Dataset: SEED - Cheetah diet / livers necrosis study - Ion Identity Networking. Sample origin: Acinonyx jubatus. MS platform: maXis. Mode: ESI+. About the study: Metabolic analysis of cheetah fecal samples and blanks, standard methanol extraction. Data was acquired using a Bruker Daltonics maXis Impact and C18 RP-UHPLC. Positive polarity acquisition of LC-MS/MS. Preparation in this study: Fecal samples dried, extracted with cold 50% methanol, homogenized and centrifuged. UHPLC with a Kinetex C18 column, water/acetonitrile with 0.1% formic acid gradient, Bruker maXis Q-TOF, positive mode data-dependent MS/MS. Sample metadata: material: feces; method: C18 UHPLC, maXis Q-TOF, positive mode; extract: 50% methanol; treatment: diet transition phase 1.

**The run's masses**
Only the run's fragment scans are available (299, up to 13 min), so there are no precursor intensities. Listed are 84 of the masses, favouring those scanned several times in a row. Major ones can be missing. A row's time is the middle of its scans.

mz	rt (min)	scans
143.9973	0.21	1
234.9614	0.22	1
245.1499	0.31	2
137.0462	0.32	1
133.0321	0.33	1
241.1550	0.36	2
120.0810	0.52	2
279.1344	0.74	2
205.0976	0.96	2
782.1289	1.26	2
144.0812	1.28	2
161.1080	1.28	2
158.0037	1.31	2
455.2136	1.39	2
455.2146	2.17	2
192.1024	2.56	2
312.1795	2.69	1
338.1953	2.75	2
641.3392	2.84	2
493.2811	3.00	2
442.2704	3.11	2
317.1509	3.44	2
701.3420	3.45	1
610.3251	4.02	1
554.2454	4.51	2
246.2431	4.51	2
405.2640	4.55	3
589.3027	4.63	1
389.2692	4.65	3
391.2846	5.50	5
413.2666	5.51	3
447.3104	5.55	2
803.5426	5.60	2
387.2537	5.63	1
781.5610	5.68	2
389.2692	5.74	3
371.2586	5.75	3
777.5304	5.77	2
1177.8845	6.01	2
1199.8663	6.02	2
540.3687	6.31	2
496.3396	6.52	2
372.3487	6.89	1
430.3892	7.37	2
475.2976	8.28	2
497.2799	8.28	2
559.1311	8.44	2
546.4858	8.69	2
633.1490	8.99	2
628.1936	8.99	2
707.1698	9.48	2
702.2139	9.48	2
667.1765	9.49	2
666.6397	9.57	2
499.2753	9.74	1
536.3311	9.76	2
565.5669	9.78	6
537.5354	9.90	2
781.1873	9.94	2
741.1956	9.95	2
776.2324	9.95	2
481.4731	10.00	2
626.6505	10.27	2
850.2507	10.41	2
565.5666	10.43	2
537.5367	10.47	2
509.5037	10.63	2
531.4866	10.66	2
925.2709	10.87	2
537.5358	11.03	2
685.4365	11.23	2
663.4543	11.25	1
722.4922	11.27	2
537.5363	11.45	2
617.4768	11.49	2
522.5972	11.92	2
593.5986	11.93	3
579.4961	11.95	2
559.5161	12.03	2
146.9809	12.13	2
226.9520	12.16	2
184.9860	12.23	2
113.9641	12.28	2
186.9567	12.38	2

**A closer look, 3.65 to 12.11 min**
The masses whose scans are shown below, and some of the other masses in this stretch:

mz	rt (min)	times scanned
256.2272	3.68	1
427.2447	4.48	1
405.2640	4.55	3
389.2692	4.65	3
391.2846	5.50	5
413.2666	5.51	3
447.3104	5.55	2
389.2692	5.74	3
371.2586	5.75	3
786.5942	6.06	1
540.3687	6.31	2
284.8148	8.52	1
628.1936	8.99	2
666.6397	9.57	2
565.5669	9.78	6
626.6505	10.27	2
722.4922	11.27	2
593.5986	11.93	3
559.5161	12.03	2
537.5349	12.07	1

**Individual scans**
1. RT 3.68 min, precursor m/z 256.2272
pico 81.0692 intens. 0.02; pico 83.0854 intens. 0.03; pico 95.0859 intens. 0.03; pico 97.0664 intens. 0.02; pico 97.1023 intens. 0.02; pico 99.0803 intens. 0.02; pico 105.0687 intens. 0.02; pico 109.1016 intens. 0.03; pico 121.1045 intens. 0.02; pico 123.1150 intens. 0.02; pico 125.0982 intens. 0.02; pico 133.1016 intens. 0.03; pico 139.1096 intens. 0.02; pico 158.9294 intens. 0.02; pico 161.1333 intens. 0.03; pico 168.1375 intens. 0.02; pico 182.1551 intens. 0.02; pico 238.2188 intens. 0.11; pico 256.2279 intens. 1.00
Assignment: Ion formula probably C15H30NO2+.

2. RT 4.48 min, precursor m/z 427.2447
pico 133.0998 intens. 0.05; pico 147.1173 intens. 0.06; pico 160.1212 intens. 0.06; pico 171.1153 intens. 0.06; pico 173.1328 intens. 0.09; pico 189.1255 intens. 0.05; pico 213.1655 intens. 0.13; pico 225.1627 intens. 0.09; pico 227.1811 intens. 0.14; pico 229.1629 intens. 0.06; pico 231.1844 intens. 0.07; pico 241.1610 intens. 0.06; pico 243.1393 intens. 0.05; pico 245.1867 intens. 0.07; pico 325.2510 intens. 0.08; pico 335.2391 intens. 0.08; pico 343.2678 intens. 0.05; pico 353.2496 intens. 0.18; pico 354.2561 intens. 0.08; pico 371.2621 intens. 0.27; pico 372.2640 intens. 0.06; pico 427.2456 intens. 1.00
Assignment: C24H36NaO5+; most likely C24H36O5 as [M+Na]+. No structure assigned. Confidence 0.87. Class: Steroids and steroid derivatives. Another ion of the same compound would help confirm this.
Peak formulas, by exact mass: 427.2456 precursor | 353.2496 C24H33O2+ | 335.2391 C24H31O+ | 325.2510 C21H34NaO+ (C3H2O4 lost) | 245.1867 C15H26NaO+ (C9H10O4 lost) | 243.1393 C16H19O2+ (C8H17NaO3 lost) | 227.1811 C17H23+ | 213.1655 C16H21+ | 189.1255 C11H18NaO+ | 173.1328 C13H17+ | 147.1173 C11H15+

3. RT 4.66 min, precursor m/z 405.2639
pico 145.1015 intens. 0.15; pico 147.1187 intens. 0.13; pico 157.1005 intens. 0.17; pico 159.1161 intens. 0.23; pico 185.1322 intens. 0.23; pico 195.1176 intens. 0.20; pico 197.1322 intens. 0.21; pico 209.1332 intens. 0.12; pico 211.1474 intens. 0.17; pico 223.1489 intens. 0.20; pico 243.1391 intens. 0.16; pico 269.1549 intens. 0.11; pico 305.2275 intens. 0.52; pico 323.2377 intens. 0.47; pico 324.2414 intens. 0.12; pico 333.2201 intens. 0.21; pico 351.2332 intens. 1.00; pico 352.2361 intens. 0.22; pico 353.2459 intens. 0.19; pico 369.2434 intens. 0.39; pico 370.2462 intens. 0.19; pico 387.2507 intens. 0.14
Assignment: Comes out with scan 2, and the two masses fit one molecule, C24H36O5, as [M+Na]+ there and [M+H]+ here. Level 2: 3a-7,12-diketo-cholanic-acid | C24H36O5 | [M+H]+ | CC(CCC(=O)O)C1CCC2C3C(=O)CC4CC(O)CCC4(C)C3CC(=O)C12C No standard was run, so an isomer is possible.
Peak formulas, by exact mass: 369.2434 C24H33O3+ (2 H2O lost) | 351.2332 C24H31O2+ (3 H2O lost) | 333.2201 C24H29O+ | 323.2377 C23H31O+ | 305.2275 C23H29+ | 243.1391 C16H19O2+ (C8H18O3 lost) | 211.1474 C16H19+ (C8H18O5 lost) | 209.1332 C16H17+ | 197.1322 C15H17+ | 195.1176 C15H15+ | 185.1322 C14H17+ | 145.1015 C11H13+

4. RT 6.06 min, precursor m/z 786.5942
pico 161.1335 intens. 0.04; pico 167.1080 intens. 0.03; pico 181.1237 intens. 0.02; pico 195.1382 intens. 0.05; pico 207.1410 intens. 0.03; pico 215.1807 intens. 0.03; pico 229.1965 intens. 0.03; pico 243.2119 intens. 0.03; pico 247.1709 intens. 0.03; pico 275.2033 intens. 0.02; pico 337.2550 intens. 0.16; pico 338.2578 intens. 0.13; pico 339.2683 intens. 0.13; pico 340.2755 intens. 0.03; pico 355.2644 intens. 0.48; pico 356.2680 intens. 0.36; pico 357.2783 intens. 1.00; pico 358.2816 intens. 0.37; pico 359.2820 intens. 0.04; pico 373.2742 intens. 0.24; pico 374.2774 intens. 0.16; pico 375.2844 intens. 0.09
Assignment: Ion formula C48H81O8+; adduct and structure open. The selected precursor is its M+1 isotope peak. Confidence 0.95.

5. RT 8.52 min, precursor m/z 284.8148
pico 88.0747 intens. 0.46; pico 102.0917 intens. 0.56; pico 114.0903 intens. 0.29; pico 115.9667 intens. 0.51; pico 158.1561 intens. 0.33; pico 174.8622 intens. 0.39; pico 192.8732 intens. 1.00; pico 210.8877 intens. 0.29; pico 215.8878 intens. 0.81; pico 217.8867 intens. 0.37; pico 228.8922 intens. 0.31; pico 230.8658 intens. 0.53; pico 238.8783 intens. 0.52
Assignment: Reads as inorganic or metal-containing ion. Confidence 0.65.

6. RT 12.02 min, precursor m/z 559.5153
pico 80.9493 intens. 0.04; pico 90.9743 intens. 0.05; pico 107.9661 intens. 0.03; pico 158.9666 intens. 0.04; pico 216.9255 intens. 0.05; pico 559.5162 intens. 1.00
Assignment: Ion formula C34H68N2NaO2+; adduct and structure open. Another ion of the same compound would help confirm this.

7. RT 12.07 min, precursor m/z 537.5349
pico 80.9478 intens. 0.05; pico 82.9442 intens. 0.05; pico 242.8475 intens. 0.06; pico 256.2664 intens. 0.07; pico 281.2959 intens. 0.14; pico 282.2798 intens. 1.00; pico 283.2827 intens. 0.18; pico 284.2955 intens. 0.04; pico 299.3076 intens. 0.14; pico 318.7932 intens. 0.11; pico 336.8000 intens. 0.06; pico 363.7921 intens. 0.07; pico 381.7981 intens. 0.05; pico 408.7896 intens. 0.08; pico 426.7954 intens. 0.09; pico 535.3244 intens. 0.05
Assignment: Tentatively N-[2-(hexadecanoylamino)ethyl]hexadecanamide, CCCCCCCCCCCCCCCC(=O)NCCNC(=O)CCCCCCCCCCCCCCC or a related isomer (C34H68N2O2, [M+H]+). Confidence 0.64. Class: Fatty Acyls.
Peak formulas, by exact mass: 299.3076 C18H39N2O+ | 284.2955 C18H38NO+ | 282.2798 C18H36NO+ | 281.2959 C18H37N2+

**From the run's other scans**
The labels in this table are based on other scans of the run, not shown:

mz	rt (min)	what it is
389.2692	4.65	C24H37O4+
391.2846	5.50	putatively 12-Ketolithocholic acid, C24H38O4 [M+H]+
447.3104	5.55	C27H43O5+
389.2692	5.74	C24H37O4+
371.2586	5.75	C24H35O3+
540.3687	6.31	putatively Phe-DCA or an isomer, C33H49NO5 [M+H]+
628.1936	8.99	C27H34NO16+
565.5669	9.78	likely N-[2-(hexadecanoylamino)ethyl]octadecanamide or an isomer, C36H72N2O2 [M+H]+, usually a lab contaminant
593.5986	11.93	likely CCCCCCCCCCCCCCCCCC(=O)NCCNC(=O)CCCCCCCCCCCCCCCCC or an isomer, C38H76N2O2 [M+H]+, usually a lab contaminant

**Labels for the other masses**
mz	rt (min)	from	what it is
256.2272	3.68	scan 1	tentatively C15H30NO2+
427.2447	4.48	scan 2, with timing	probably [M+Na]+ of the molecule that gives 405.2640 (putatively 3a-7,12-diketo-cholanic-acid)
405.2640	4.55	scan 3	putatively 3a-7,12-diketo-cholanic-acid, C24H36O5 [M+H]+
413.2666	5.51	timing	probably [M+Na]+ of the molecule that gives 391.2846 (putatively 12-Ketolithocholic acid)
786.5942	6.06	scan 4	perhaps an isotope peak of C48H81O8+
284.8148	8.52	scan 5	probably an inorganic or metal-containing ion
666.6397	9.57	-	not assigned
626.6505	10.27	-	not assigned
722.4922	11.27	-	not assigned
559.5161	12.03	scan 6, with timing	probably [M+Na]+ of the molecule that gives 537.5349 (tentatively N-[2-(hexadecanoylamino)ethyl]hexadecanamide or an isomer), usually a lab contaminant
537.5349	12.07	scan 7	tentatively N-[2-(hexadecanoylamino)ethyl]hexadecanamide or an isomer, C34H68N2O2 [M+H]+, usually a lab contaminant

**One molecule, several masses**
- At 4.55 min, 2 masses probably come from one molecule, putatively 3a-7,12-diketo-cholanic-acid (C24H36O5): 405.2640 [M+H]+ and 427.2447 [M+Na]+.
- At 5.50 min, 2 masses probably come from one molecule, putatively 12-Ketolithocholic acid (C24H38O4): 391.2846 [M+H]+ and 413.2666 [M+Na]+.
- At 12.07 min, 2 masses probably come from one molecule, tentatively N-[2-(hexadecanoylamino)ethyl]hexadecanamide or an isomer (C34H68N2O2), usually a lab contaminant: 537.5349 [M+H]+ and 559.5161 [M+Na]+.